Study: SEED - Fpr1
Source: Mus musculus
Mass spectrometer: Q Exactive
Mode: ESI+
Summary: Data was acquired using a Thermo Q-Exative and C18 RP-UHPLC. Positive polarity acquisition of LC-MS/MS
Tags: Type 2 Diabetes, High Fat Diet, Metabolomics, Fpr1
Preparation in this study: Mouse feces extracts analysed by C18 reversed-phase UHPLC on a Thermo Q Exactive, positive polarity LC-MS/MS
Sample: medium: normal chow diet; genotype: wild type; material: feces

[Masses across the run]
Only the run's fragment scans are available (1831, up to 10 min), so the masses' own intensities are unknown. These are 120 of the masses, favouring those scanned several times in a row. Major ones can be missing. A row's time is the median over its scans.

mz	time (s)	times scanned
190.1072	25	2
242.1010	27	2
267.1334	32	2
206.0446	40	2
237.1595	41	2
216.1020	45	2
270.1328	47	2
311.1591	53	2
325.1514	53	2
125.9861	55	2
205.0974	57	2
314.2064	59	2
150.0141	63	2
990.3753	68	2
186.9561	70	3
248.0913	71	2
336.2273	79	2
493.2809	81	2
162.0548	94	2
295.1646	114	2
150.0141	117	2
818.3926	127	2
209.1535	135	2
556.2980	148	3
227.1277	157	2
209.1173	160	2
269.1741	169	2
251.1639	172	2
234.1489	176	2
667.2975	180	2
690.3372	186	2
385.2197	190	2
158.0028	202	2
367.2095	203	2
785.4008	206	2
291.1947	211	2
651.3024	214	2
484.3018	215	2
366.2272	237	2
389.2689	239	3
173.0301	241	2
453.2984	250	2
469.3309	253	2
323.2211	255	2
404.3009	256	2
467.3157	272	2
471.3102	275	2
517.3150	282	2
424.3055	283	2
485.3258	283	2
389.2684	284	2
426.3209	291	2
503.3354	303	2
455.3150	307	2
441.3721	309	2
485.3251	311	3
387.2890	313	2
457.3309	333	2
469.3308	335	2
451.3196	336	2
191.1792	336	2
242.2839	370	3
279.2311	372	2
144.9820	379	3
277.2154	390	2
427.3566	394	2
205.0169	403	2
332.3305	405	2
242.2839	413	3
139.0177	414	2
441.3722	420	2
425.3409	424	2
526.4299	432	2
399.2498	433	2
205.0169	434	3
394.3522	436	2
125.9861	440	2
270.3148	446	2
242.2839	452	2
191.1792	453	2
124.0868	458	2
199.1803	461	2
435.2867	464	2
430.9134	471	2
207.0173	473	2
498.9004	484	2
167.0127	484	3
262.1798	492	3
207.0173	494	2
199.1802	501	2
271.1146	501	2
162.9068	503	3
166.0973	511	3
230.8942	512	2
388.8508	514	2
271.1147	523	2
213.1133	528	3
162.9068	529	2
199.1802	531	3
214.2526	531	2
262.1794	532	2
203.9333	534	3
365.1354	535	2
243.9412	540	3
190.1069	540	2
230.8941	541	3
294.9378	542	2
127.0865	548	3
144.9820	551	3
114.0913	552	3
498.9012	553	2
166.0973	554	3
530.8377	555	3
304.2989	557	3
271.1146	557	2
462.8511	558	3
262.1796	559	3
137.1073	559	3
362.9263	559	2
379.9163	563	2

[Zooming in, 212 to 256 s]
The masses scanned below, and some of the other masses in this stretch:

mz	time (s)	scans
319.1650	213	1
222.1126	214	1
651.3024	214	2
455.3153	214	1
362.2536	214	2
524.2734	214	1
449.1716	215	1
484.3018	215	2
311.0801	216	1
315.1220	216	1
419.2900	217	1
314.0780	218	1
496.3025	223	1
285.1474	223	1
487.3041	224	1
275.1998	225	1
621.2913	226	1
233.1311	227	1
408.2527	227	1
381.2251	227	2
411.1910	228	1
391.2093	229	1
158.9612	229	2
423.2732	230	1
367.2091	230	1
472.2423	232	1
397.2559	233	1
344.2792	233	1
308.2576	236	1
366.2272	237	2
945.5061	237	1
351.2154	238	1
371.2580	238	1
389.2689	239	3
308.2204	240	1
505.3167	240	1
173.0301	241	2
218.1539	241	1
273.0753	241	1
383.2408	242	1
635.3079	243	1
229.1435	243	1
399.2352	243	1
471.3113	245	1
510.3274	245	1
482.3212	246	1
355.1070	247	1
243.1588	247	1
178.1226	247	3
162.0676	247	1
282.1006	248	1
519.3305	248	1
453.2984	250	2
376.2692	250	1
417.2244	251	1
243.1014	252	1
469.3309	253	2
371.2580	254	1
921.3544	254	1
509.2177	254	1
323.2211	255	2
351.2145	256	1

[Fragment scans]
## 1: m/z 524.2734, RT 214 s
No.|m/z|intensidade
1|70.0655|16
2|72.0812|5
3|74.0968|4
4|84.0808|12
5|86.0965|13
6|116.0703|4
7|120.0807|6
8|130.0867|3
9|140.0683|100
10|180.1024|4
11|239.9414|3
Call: By mass alone: 120.0807 C8H10N+, 86.0965 C5H12N+, 84.0808 C5H10N+, 70.0655 C4H8N+.

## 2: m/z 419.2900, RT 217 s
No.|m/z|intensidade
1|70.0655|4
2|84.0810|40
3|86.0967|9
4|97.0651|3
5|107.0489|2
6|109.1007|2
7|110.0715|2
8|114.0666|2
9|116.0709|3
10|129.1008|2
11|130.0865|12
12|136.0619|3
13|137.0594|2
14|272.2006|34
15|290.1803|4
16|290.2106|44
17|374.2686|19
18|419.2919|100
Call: Tentative formulas, best first: C24H39N2O4+ 0.70. The first would be C24H38N2O4 as [M+H]+. Assuming C24H39N2O4+: fragment formulas: 374.2686 C23H36NO3+, 290.2106 C18H28NO2+, 272.2006 C18H26NO+, 137.0594 C8H9O2+, 130.0865 C6H12NO2+, 116.0709 C5H10NO2+, 109.1007 C8H13+, 107.0489 C7H7O+, 97.0651 C6H9O+, 86.0967 C5H12N+, 84.0810 C5H10N+, 70.0655 C4H8N+. Mass differences fit CH3NO to 374.2686.

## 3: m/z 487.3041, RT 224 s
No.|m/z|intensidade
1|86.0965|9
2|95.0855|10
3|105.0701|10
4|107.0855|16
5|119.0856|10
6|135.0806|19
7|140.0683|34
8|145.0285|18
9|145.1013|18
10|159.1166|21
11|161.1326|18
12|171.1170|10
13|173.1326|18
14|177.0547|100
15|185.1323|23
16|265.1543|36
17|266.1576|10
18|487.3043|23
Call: Ion formula probably C29H43O6+. This scan alone may not settle the call. (p = 0.88).
Assigned peaks:
95.0855 = C7H11+
105.0701 = C8H9+
107.0855 = C8H11+
119.0856 = C9H11+
135.0806 = C9H11O+
145.0285 = C9H5O2+
145.1013 = C11H13+
159.1166 = C12H15+
161.1326 = C12H17+
171.1170 = C13H15+
173.1326 = C13H17+
177.0547 = C10H9O3+
185.1323 = C14H17+
487.3043 = C29H43O6+ (precursor)

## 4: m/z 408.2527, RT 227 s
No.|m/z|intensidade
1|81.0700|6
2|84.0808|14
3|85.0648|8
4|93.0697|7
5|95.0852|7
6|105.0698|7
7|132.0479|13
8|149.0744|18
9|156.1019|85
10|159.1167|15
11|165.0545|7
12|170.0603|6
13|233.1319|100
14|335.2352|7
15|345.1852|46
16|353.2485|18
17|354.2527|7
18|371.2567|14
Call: Tentative formulas, best first: C26H34NO3+ 0.55. Assuming C26H34NO3+: fragment formulas: 353.2485 C24H33O2+, 345.1852 C24H25O2+, 233.1319 C18H17+, 170.0603 C11H8NO+, 165.0545 C9H9O3+, 159.1167 C12H15+, 156.1019 C8H14NO2+, 105.0698 C8H9+, 95.0852 C7H11+, 93.0697 C7H9+, 85.0648 C5H9O+, 84.0808 C5H10N+, 81.0700 C6H9+.

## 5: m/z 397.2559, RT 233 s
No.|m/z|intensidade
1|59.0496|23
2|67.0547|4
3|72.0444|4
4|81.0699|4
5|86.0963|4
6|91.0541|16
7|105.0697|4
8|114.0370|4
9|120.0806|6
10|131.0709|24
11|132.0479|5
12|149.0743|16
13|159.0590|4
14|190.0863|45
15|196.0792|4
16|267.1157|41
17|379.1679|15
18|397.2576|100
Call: By mass alone: 131.0709 C6H11O3+, 120.0806 C8H10N+, 105.0697 C8H9+, 91.0541 C7H7+, 86.0963 C5H12N+, 81.0699 C6H9+, 72.0444 C3H6NO+, 67.0547 C5H7+, 59.0496 C3H7O+.

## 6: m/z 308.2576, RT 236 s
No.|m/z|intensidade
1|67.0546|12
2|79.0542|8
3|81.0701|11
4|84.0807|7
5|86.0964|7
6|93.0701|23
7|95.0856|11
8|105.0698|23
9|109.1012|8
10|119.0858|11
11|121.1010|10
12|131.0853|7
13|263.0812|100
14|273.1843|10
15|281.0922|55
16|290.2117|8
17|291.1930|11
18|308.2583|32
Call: Ion formula probably C19H34NO2+. Another ion of the same compound would help confirm this. Some main peaks are unassigned, so the spectrum may be mixed.

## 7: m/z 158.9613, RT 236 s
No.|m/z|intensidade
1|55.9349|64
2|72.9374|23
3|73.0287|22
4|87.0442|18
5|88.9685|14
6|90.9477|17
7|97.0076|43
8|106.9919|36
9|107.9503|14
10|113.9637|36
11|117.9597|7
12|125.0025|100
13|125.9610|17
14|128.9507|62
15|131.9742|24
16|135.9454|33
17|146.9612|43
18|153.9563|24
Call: Reads as salt cluster ion. (p = 0.80)

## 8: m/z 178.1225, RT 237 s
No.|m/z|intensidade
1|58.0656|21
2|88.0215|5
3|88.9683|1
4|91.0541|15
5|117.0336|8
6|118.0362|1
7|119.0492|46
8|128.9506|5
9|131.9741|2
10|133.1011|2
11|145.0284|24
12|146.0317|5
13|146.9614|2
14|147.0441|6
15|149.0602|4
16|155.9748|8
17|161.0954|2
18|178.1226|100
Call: Likely formula C11H16NO ([M]+, ion C11H16NO+). This scan alone may not settle the call. (p = 0.77).
Candidates for C11H16NO [M]+, with the chance of each:
(3-formylphenyl)methyl-trimethylazanium, C[N+](C)(C)Cc1cccc(C=O)c1, p=0.23
trimethyl(phenacyl)azanium, C[N+](C)(C)CC(=O)c1ccccc1, p=0.13
(2-formylphenyl)methyl-trimethylazanium, C[N+](C)(C)Cc1ccccc1C=O, p=0.08
(4-formylphenyl)methyl-trimethylazanium, C[N+](C)(C)Cc1ccc(C=O)cc1, p=0.03
none of these, p=0.53
Assigned peaks:
58.0656 = C3H8N+ loss of C8H8O
91.0541 = C7H7+ loss of C4H9NO
119.0492 = C8H7O+ loss of C3H9N
133.1011 = C10H13+ loss of CH3NO
178.1226 = C11H16NO+ (precursor)

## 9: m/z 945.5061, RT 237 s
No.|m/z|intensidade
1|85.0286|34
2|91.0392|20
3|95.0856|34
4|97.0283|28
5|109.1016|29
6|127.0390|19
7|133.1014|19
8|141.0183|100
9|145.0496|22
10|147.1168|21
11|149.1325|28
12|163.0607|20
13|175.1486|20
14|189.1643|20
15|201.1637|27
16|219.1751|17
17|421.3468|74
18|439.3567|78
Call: Likely formula C47H76O19 ([M+H]+, ion C47H77O19+). (p = 0.99).
Candidates for C47H76O19 [M+H]+, with the chance of each:
Kudzusaponin SA2, CC1(C)CC2C3=CCC4C5(C)CCC(OC6OC(C(=O)O)C(O)C(O)C6OC6OC(CO)C(O)C(O)C6O)C(C)(CO)C5CCC4(C)C3(C)CCC2(C)C(OC2OCC(O)C(O)C2O)C1O, p=0.15
none of these, p=0.85
Assigned peaks:
85.0286 = C4H5O2+
91.0392 = C3H7O3+
95.0856 = C7H11+
97.0283 = C5H5O2+
109.1016 = C8H13+
127.0390 = C6H7O3+
133.1014 = C10H13+
141.0183 = C6H5O4+
145.0496 = C6H9O4+
147.1168 = C11H15+
149.1325 = C11H17+
163.0607 = C6H11O5+
175.1486 = C13H19+
189.1643 = C14H21+
201.1637 = C15H21+
219.1751 = C15H23O+
421.3468 = C30H45O+
439.3567 = C30H47O2+

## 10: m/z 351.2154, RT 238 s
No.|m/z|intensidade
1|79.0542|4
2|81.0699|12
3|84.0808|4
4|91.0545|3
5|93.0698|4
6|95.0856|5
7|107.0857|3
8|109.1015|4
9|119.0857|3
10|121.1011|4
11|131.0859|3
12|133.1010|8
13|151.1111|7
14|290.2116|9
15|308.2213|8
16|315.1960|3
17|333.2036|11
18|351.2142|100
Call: By mass alone: 133.1010 C10H13+, 131.0859 C10H11+, 121.1011 C9H13+, 119.0857 C9H11+, 109.1015 C8H13+, 107.0857 C8H11+, 95.0856 C7H11+, 93.0698 C7H9+, 91.0545 C7H7+, 84.0808 C5H10N+, 81.0699 C6H9+, 79.0542 C6H7+.

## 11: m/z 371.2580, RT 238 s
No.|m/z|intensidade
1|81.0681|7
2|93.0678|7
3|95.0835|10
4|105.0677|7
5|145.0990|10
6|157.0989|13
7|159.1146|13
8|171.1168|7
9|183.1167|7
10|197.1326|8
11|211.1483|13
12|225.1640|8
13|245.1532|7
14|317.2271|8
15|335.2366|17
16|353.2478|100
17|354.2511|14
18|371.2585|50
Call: Likely formula C24H38O5 ([M+H-2H2O]+, ion C24H35O3+). (p = 0.79). Class: Steroids and steroid derivatives.
Candidates for C24H38O5 [M+H-2H2O]+, with the chance of each:
CC(CCC(=O)O)C1CCC2C3C(=CC(O)C12C)C1(C)CCC(O)CC1CC3O, p=0.12
CC(CCC(=O)O)C1CCC2C3C(=O)C(O)C4CC(O)CCC4(C)C3CCC12C, p=0.10
CC(CCC(=O)O)C1CCC2C3C(O)C=C4CC(O)CCC4(C)C3C(O)CC12C, p=0.03
none of these, p=0.75
Assigned peaks:
171.1168 = C13H15+
183.1167 = C14H15+ loss of C10H20O3
197.1326 = C15H17+ loss of C9H18O3
211.1483 = C16H19+ loss of C8H16O3
225.1640 = C17H21+ loss of C7H14O3
245.1532 = C16H21O2+ loss of C8H14O
317.2271 = C24H29+ loss of 3 H2O
335.2366 = C24H31O+ loss of 2 H2O
353.2478 = C24H33O2+ loss of H2O
371.2585 = C24H35O3+ (precursor)

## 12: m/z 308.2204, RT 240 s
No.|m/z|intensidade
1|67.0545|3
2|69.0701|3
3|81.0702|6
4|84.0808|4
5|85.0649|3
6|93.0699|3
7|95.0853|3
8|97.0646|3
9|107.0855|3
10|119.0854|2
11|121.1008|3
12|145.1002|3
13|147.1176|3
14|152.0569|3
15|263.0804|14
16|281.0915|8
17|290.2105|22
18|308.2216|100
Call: Ion formula probably C18H30NO3+. This scan alone may not settle the call. (p = 0.90).
Assigned peaks:
67.0545 = C5H7+
69.0701 = C5H9+
81.0702 = C6H9+
84.0808 = C5H10N+
85.0649 = C5H9O+
93.0699 = C7H9+
95.0853 = C7H11+
97.0646 = C6H9O+
107.0855 = C8H11+
119.0854 = C9H11+ loss of C9H19NO3
121.1008 = C9H13+ loss of C9H17NO3
145.1002 = C11H13+ loss of C7H17NO3
147.1176 = C11H15+ loss of C7H15NO3
290.2105 = C18H28NO2+ loss of H2O
308.2216 = C18H30NO3+ (precursor)

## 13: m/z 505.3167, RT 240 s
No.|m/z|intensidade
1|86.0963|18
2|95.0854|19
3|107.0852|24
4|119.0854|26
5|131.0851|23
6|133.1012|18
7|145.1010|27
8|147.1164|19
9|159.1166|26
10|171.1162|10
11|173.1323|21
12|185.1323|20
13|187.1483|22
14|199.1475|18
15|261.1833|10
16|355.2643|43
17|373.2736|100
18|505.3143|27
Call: Mass differences fit C5H8O4 to 373.2736. By mass alone: 173.1323 C13H17+, 171.1162 C13H15+, 159.1166 C12H15+, 147.1164 C11H15+, 145.1010 C11H13+, 133.1012 C10H13+, 131.0851 C10H11+, 119.0854 C9H11+, 107.0852 C8H11+, 95.0854 C7H11+, 86.0963 C5H12N+.

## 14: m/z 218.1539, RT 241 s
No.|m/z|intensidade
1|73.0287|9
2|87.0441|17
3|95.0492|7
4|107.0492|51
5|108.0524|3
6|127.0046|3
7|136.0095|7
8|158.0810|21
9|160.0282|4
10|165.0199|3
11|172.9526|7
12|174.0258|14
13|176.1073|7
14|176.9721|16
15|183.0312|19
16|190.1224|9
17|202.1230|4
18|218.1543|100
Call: Ion formula probably C14H20NO+.

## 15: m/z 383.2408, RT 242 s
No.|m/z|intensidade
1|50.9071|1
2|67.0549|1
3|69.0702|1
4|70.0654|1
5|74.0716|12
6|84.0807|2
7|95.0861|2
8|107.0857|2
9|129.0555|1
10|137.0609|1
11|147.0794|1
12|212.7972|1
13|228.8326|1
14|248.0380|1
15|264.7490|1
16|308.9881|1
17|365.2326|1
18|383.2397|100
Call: By mass alone: 107.0857 C8H11+, 95.0861 C7H11+, 84.0807 C5H10N+, 74.0716 C2H8N3+, 70.0654 C4H8N+, 69.0702 C5H9+, 67.0549 C5H7+.

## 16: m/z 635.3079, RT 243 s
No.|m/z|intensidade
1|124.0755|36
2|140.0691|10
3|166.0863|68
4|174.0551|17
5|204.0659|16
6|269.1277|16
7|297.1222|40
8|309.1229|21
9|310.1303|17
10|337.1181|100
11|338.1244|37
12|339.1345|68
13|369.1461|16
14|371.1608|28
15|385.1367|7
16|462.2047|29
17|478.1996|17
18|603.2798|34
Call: Likely formula C34H42N4O8 ([M+H]+, ion C34H43N4O8+). (p = 0.87).
Candidates for C34H42N4O8 [M+H]+, with the chance of each:
CCC1=C(C)C(Cc2[nH]c(C3c4[nH]c(CC5NC(=O)C(C)=C5CCO)c(C)c4C(=O)C3C(=O)OC)c(CCC(=O)O)c2C)NC1=O (in silico), p=0.12
none of these, p=0.88
Assigned peaks:
124.0755 = C7H10NO+
166.0863 = C9H12NO2+
174.0551 = C10H8NO2+
204.0659 = C11H10NO3+
269.1277 = C16H17N2O2+
297.1222 = C17H17N2O3+
309.1229 = C18H17N2O3+
310.1303 = C18H18N2O3+•
337.1181 = C19H17N2O4+
339.1345 = C19H19N2O4+
369.1461 = C20H21N2O5+
371.1608 = C20H23N2O5+
385.1367 = C15H21N4O8+
462.2047 = C31H28NO3+
603.2798 = C33H39N4O7+ loss of CH4O

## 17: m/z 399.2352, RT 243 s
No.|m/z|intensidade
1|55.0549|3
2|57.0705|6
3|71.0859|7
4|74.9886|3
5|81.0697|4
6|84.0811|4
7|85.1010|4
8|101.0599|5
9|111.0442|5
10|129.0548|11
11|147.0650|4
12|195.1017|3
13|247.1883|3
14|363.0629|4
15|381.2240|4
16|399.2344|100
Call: Mass differences fit H2O to 381.2240. By mass alone: 129.0548 C6H9O3+, 111.0442 C6H7O2+, 101.0599 C5H9O2+, 85.1010 C6H13+, 84.0811 C5H10N+, 81.0697 C6H9+, 71.0859 C5H11+, 57.0705 C4H9+, 55.0549 C4H7+.

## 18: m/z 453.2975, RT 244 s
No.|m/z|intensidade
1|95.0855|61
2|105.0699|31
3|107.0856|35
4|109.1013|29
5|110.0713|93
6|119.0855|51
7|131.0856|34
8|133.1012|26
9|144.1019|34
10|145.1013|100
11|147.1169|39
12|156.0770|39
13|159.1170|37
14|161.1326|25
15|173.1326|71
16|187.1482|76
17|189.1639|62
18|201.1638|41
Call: Ion formula probably C29H41O4+. This scan alone may not settle the call. (p = 0.80).
Assigned peaks:
95.0855 = C7H11+
105.0699 = C8H9+
107.0856 = C8H11+
109.1013 = C8H13+
119.0855 = C9H11+
131.0856 = C10H11+
133.1012 = C10H13+
145.1013 = C11H13+
147.1169 = C11H15+
159.1170 = C12H15+
161.1326 = C12H17+
173.1326 = C13H17+
187.1482 = C14H19+
189.1639 = C14H21+
201.1638 = C15H21+

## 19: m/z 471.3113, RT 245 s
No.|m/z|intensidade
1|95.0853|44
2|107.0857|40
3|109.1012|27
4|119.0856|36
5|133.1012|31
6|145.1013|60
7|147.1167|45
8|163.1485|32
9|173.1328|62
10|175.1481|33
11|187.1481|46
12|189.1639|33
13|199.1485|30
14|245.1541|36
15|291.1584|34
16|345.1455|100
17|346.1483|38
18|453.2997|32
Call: Mass differences fit H2O to 453.2997. By mass alone: 173.1328 C13H17+, 163.1485 C12H19+, 147.1167 C11H15+, 145.1013 C11H13+, 133.1012 C10H13+, 119.0856 C9H11+, 109.1012 C8H13+, 107.0857 C8H11+, 95.0853 C7H11+.

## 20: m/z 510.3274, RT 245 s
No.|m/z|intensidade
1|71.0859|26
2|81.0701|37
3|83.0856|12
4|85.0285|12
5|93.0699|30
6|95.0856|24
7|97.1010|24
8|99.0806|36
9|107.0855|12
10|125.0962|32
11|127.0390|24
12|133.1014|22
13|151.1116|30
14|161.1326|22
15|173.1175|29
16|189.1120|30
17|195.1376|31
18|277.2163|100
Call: Likely formula C24H44O10 ([M+NH4]+, ion C24H48NO10+). (p = 0.89).
Assigned peaks:
71.0859 = C5H11+
81.0701 = C6H9+
83.0856 = C6H11+
85.0285 = C4H5O2+
93.0699 = C7H9+
95.0856 = C7H11+
97.1010 = C7H13+
99.0806 = C6H11O+
107.0855 = C8H11+
125.0962 = C8H13O+
127.0390 = C6H7O3+
133.1014 = C10H13+
151.1116 = C10H15O+
161.1326 = C12H17+
173.1175 = C9H17O3+
189.1120 = C9H17O4+
195.1376 = C12H19O2+
277.2163 = C18H29O2+

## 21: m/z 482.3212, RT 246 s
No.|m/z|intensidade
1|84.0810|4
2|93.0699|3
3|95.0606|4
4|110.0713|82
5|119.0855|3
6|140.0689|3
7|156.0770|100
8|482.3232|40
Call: Tentative formulas, best first: C25H44N3O6+ 0.35. By mass alone: 110.0713 C5H8N3+.

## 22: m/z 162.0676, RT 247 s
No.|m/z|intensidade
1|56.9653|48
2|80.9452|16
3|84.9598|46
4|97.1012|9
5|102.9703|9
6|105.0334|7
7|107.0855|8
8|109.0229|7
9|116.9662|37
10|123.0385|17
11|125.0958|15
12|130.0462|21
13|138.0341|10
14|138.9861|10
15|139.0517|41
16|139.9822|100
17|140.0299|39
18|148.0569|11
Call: By mass alone: 97.1012 C7H13+.

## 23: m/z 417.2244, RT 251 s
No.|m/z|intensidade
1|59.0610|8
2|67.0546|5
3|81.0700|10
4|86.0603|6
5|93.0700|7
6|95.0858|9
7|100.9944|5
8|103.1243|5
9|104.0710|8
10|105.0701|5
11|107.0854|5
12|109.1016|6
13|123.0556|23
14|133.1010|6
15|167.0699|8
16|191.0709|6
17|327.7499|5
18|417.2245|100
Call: By mass alone: 133.1010 C10H13+, 123.0556 C6H7N2O+, 109.1016 C8H13+, 107.0854 C8H11+, 105.0701 C8H9+, 104.0710 C4H10NO2+, 95.0858 C7H11+, 93.0700 C7H9+, 86.0603 C4H8NO+, 81.0700 C6H9+, 67.0546 C5H7+, 59.0610 C2H7N2+.

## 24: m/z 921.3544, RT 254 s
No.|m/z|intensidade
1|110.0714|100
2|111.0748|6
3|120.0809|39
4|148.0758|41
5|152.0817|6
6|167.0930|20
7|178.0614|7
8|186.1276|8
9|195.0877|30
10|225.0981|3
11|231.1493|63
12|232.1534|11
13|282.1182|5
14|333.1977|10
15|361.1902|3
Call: Ion formula probably C42H53N10O12S+. (p = 0.78). Class: Carboxylic acids and derivatives.
Assigned peaks:
110.0714 = C5H8N3+
120.0809 = C8H10N+
148.0758 = C9H10NO+
152.0817 = C7H10N3O+
167.0930 = C7H11N4O+
186.1276 = C13H16N+
231.1493 = C14H19N2O+
282.1182 = C10H20NO8+

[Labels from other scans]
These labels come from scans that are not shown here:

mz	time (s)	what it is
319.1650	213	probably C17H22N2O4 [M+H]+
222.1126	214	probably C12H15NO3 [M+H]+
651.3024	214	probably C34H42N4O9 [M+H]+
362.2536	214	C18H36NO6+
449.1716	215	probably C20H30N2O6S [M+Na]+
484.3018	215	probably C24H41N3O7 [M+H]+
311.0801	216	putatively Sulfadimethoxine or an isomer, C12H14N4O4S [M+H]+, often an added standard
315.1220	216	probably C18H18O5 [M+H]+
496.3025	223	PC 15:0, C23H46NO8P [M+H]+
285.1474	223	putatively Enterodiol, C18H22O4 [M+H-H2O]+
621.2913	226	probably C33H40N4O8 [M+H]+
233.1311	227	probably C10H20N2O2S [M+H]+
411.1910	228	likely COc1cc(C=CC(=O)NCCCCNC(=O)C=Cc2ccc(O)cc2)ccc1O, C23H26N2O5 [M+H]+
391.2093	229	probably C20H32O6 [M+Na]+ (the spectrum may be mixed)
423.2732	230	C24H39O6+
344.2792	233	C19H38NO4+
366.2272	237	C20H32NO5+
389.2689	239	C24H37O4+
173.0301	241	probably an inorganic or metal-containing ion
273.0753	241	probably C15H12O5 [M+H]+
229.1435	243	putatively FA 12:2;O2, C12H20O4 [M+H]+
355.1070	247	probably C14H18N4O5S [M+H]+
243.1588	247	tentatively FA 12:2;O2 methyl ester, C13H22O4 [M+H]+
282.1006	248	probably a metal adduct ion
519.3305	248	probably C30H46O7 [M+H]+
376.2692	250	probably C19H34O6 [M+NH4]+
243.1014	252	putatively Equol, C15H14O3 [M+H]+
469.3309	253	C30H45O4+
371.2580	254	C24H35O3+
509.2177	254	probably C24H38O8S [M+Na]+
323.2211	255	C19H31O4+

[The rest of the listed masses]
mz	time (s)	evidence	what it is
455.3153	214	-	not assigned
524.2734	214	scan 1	not assigned
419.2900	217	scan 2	not assigned
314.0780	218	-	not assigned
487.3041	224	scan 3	tentatively C29H43O6+
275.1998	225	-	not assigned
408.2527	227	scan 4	not assigned
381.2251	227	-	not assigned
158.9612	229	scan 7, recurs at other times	probably a salt cluster ion (perhaps background, or a peak's tail)
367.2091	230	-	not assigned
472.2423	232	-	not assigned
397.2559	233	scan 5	not assigned
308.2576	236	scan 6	tentatively C19H34NO2+ (the spectrum may be mixed)
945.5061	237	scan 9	probably C47H76O19 [M+H]+
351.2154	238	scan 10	not assigned
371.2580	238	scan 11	probably C24H38O5 [M+H-2H2O]+
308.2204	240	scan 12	tentatively C18H30NO3+
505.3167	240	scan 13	not assigned
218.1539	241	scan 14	tentatively C14H20NO+
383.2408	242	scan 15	not assigned
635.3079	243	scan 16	probably C34H42N4O8 [M+H]+
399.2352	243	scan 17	not assigned
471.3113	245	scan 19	not assigned
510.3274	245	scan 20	probably C24H44O10 [M+NH4]+
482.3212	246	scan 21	not assigned
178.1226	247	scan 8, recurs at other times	probably C11H16NO [M]+ (perhaps background, or a peak's tail)
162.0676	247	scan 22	not assigned
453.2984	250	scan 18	tentatively C29H41O4+
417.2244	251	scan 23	not assigned
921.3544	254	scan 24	tentatively C42H53N10O12S+
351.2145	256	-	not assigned